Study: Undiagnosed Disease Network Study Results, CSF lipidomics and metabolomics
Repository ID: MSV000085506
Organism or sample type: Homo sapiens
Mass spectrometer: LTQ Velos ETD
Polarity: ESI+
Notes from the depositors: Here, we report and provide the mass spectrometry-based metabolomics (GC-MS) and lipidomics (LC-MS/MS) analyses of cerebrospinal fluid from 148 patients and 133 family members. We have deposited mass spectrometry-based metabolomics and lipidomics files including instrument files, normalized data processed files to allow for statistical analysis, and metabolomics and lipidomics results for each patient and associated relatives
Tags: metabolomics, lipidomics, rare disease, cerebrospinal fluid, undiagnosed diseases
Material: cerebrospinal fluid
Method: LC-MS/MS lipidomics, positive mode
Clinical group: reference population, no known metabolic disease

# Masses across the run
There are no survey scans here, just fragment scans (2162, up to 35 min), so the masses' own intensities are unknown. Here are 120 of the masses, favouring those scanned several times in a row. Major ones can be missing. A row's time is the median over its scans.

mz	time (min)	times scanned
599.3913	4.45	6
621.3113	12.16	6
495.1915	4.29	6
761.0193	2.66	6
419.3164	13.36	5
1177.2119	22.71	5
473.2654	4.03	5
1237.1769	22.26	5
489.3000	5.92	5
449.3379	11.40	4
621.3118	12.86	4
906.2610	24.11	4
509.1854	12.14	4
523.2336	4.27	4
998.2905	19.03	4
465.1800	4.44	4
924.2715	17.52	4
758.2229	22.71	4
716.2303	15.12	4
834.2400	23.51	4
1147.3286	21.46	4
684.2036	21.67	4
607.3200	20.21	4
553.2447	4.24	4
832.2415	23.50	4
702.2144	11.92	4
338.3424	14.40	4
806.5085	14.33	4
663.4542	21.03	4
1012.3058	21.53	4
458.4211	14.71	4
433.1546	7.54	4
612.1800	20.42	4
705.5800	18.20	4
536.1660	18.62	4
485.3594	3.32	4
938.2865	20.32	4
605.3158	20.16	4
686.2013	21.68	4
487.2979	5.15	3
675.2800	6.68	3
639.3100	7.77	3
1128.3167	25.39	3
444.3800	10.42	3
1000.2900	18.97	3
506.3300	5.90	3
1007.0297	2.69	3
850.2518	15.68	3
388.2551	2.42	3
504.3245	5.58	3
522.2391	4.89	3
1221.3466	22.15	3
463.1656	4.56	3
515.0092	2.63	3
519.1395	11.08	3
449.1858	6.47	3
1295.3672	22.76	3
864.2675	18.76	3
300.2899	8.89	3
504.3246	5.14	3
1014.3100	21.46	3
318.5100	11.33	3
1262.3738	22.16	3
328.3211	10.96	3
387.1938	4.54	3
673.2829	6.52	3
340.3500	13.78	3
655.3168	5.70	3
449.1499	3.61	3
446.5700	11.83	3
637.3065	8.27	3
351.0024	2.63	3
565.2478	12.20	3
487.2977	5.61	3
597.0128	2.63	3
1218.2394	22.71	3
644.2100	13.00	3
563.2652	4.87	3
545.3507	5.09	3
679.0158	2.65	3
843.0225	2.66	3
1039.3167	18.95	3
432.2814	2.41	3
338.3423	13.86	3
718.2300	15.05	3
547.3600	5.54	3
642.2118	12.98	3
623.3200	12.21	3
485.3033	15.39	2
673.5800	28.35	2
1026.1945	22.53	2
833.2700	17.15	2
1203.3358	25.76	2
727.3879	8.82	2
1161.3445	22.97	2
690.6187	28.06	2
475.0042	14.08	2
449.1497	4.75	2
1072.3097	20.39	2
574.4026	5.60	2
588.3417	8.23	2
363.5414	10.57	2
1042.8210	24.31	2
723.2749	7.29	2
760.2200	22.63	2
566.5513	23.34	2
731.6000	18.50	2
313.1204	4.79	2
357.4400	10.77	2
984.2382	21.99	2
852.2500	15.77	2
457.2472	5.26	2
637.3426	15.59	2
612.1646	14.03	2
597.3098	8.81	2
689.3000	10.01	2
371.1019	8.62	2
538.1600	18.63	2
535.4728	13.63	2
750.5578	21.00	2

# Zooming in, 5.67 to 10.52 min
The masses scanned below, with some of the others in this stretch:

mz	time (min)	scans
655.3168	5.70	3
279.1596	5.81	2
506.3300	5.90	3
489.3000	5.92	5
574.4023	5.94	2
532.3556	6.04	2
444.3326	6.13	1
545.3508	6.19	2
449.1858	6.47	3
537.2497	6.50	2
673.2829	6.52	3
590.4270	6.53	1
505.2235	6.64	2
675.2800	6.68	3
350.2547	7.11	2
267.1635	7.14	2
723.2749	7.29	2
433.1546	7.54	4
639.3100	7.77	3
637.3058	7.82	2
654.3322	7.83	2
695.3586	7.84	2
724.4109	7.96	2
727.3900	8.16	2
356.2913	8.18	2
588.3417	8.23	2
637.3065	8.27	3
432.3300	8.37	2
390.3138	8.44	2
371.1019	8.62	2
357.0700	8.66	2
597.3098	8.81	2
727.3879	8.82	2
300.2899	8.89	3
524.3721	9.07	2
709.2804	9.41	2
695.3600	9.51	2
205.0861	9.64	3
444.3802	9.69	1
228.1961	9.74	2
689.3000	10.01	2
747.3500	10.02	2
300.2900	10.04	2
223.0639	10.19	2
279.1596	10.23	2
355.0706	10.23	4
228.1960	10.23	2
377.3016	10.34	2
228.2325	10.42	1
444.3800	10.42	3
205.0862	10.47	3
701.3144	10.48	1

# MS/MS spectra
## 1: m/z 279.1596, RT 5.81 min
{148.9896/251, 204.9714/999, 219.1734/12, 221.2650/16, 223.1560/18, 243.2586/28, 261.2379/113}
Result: The ion is C16H23O4+. This scan alone may not settle the call. Some main peaks are unassigned, so the spectrum may be mixed.

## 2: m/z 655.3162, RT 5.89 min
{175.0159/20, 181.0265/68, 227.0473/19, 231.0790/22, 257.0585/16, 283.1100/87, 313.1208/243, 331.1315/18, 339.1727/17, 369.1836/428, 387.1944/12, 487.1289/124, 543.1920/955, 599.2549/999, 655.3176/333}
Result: Ranked ion formulas (unconfirmed): C40H44N2NaO5+ 0.29. Precursor loses C4H8 to 599.2549.

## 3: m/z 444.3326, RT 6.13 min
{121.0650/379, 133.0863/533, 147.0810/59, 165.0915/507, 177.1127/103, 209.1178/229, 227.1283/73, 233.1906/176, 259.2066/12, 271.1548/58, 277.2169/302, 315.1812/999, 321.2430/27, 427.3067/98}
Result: The ion is C24H46NO6+.
Annotated peaks: 121.0650: C8H9O+; 147.0810: C10H11O+; 165.0915: C10H13O2+; 209.1178: C12H17O3+; 227.1283: C12H19O4+; 233.1906: C16H25O+; 271.1548: C14H23O5+ loss of C10H23NO; 315.1812: C16H27O6+ loss of C8H19N; 427.3067: C24H43O6+ loss of NH3

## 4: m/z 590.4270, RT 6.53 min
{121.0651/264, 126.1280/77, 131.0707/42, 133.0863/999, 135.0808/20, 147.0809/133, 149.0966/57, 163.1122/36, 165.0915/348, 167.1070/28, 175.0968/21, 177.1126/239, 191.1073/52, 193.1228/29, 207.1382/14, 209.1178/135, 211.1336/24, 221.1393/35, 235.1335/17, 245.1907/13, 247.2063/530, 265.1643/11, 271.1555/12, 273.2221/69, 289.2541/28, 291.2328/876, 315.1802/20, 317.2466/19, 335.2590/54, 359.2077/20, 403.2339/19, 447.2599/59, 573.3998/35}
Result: The ion is C31H60NO9+.
Annotated peaks: 121.0651: C8H9O+; 131.0707: C6H11O3+; 147.0809: C10H11O+; 149.0966: C10H13O+; 165.0915: C10H13O2+; 191.1073: C12H15O2+; 209.1178: C12H17O3+; 247.2063: C17H27O+; 273.2221: C19H29O+; 291.2328: C19H31O2+; 447.2599: C22H39O9+ loss of C9H21N

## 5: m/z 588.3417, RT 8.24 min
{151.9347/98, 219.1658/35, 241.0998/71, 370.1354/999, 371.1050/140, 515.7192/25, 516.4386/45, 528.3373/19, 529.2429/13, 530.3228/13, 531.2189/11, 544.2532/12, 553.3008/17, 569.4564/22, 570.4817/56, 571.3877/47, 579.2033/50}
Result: Likely CC(C)(C)c1cc(Cn2c(=O)[nH]c(=O)n(Cc3cc(C(C)(C)C)c(O)c(C(C)(C)C)c3)c2=O)cc(C(C)(C)C)c1O (C33H47N3O5, [M+Na]+). This scan alone may not settle the call.
Structure candidates for C33H47N3O5 [M+Na]+, most likely first: 0.71 CC(C)(C)c1cc(Cn2c(=O)[nH]c(=O)n(Cc3cc(C(C)(C)C)c(O)c(C(C)(C)C)c3)c2=O)cc(C(C)(C)C)c1O; 0.29 something else
Annotated peaks: 370.1354: C17H21N3NaO5+

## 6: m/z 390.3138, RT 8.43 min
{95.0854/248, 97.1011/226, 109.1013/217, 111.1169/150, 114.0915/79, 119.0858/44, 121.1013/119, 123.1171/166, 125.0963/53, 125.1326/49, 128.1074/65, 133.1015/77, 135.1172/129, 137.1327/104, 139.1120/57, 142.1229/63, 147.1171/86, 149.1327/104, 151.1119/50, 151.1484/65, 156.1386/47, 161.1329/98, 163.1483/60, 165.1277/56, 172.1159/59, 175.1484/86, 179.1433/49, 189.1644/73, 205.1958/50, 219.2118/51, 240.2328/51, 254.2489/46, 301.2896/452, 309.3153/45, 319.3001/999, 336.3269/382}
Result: Small ions: 163.1483 C12H19+, 161.1329 C12H17+, 151.1484 C11H19+, 149.1327 C11H17+, 147.1171 C11H15+, 137.1327 C10H17+, 135.1172 C10H15+, 133.1015 C10H13+, 123.1171 C9H15+, 121.1013 C9H13+, 111.1169 C8H15+, 109.1013 C8H13+, 97.1011 C7H13+, 95.0854 C7H11+.

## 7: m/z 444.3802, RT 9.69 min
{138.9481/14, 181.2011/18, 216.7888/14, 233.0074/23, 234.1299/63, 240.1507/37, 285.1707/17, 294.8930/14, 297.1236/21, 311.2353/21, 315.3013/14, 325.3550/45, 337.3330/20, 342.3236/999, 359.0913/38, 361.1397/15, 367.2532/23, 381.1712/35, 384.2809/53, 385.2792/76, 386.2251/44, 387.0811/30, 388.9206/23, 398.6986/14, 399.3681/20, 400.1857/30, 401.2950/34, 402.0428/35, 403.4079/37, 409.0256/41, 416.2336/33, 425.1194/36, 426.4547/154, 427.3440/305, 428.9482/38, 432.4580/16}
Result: Tentative composition C24H50N3O4+. This scan alone may not settle the call.

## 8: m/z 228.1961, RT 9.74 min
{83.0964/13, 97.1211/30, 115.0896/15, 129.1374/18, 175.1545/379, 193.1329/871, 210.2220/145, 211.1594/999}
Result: Tentative composition C13H26NO2+. This scan alone may not settle the call. Some main peaks are unassigned, so the spectrum may be mixed.

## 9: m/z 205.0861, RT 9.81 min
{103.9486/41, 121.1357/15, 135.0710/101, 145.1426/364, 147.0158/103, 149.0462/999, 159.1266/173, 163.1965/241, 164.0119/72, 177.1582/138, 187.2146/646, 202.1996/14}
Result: Tentative composition C12H13O3+. This scan alone may not settle the call. Some main peaks are unassigned, so the spectrum may be mixed.

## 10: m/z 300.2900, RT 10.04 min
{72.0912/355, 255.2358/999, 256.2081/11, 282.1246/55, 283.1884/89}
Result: Tentative composition C18H38NO2+. Some main peaks are unassigned, so the spectrum may be mixed.

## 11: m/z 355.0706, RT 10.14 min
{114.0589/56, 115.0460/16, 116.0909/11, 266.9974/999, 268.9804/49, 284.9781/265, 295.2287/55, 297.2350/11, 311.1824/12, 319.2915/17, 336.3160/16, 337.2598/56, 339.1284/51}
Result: Reads as siloxane background ion. This scan alone may not settle the call.

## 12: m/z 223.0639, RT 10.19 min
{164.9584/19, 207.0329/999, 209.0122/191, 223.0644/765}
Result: Reads as siloxane background ion.

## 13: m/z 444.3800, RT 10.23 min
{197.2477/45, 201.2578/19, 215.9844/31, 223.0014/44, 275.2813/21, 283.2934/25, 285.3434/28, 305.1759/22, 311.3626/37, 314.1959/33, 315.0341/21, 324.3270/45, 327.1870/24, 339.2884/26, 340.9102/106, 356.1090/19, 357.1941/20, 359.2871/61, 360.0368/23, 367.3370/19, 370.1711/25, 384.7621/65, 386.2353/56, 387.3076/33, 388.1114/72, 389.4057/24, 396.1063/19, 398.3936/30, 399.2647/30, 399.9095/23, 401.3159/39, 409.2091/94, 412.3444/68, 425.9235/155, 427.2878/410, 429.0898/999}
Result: Reads as siloxane background ion. This scan alone may not settle the call.

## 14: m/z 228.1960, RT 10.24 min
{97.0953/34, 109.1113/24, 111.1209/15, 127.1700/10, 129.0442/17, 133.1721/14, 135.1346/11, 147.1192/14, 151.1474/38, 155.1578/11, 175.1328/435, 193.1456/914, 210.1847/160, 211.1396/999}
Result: The ion is C13H26NO2+. This scan alone may not settle the call. Some main peaks are unassigned, so the spectrum may be mixed.

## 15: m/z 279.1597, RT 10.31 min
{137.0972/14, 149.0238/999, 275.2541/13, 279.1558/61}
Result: Likely formula C16H22O4 ([M+H]+, ion C16H23O4+).
Structure candidates for C16H22O4 [M+H]+, most likely first: 0.34 Dibutyl phthalate, CCCCOC(=O)c1ccccc1C(=O)OCCCC; 0.05 Diisobutyl phthalate, CC(C)COC(=O)c1ccccc1C(=O)OCC(C)C; 0.04 Octyl hydrogen phthalate, CCCCCCCCOC(=O)c1ccccc1C(=O)O; 0.57 something else
Annotated peaks: 149.0238: C8H5O3+ loss of C8H18O

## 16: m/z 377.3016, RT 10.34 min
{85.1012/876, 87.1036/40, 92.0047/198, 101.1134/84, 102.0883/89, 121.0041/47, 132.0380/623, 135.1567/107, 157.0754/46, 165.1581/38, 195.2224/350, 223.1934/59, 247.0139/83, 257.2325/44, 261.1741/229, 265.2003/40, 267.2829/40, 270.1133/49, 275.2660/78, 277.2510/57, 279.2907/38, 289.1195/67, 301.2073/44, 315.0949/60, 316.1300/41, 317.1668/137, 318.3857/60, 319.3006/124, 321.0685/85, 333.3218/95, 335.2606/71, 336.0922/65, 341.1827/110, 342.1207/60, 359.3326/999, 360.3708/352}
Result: Tentative composition C22H42NaO3+. Another ion of the same compound would help confirm this. Some main peaks are unassigned, so the spectrum may be mixed.

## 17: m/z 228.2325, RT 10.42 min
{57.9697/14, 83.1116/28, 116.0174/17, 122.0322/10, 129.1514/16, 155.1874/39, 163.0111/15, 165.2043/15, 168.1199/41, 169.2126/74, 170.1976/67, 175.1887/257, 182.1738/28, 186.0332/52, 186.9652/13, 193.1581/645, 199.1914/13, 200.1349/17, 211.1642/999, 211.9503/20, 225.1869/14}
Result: Tentative composition C14H30NO+. This scan alone may not settle the call. Some main peaks are unassigned, so the spectrum may be mixed.

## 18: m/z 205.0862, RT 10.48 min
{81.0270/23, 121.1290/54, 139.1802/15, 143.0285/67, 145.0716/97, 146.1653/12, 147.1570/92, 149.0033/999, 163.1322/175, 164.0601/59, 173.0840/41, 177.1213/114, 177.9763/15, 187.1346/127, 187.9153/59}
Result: Tentative composition C12H13O3+. This scan alone may not settle the call. Some main peaks are unassigned, so the spectrum may be mixed.

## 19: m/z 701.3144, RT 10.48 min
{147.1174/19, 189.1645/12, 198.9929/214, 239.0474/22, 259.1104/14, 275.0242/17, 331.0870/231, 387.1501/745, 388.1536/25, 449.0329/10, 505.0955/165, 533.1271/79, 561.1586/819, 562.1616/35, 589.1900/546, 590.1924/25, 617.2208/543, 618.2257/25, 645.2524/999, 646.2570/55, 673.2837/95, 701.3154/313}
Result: Ranked ion formulas (unconfirmed): C42H42FN4O5+ 0.44. Precursor loses C4H8 to 645.2524.

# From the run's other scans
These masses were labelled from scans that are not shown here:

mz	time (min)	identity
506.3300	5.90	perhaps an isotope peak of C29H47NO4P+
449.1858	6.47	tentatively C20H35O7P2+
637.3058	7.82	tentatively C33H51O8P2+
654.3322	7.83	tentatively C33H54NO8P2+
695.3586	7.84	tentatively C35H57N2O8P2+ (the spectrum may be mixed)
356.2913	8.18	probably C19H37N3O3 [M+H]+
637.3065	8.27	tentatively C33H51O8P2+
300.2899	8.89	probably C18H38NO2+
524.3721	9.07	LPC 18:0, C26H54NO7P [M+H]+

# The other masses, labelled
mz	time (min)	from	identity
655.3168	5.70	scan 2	unknown
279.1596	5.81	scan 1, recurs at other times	probably C16H23O4+ (the spectrum may be mixed) (perhaps background, or a peak's tail)
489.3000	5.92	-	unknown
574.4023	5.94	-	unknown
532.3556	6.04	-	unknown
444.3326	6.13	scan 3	C24H46NO6+
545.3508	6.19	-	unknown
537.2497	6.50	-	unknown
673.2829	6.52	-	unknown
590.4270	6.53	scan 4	C31H60NO9+, in a PEG-type series, so probably a contaminant
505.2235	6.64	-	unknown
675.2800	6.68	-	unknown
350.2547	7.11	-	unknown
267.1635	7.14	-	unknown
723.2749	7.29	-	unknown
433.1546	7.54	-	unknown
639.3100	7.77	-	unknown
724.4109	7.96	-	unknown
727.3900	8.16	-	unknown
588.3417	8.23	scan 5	likely CC(C)(C)c1cc(Cn2c(=O)[nH]c(=O)n(Cc3cc(C(C)(C)C)c(O)c(C(C)(C)C)c3)c2=O)cc(C(C)(C)C)c1O, C33H47N3O5 [M+Na]+, usually a lab contaminant
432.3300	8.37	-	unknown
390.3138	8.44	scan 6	unknown
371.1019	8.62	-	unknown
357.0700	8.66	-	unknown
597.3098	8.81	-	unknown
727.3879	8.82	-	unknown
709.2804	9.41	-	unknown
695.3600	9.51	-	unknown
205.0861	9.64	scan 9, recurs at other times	tentatively C12H13O3+ (the spectrum may be mixed) (perhaps background, or a peak's tail)
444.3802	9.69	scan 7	tentatively C24H50N3O4+
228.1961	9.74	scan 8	tentatively C13H26NO2+ (the spectrum may be mixed)
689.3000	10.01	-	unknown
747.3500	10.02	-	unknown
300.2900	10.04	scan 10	tentatively C18H38NO2+ (the spectrum may be mixed)
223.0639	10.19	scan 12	probably a siloxane background ion
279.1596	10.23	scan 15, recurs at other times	probably C16H22O4 [M+H]+ (perhaps background, or a peak's tail)
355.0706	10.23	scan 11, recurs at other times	probably a siloxane background ion (perhaps background, or a peak's tail)
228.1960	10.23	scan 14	probably C13H26NO2+ (the spectrum may be mixed)
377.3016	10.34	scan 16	tentatively C22H42NaO3+ (the spectrum may be mixed)
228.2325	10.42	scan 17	tentatively C14H30NO+ (the spectrum may be mixed)
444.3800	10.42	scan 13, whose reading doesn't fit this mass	unknown
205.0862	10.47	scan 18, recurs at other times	tentatively C12H13O3+ (the spectrum may be mixed) (perhaps background, or a peak's tail)
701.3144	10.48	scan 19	unknown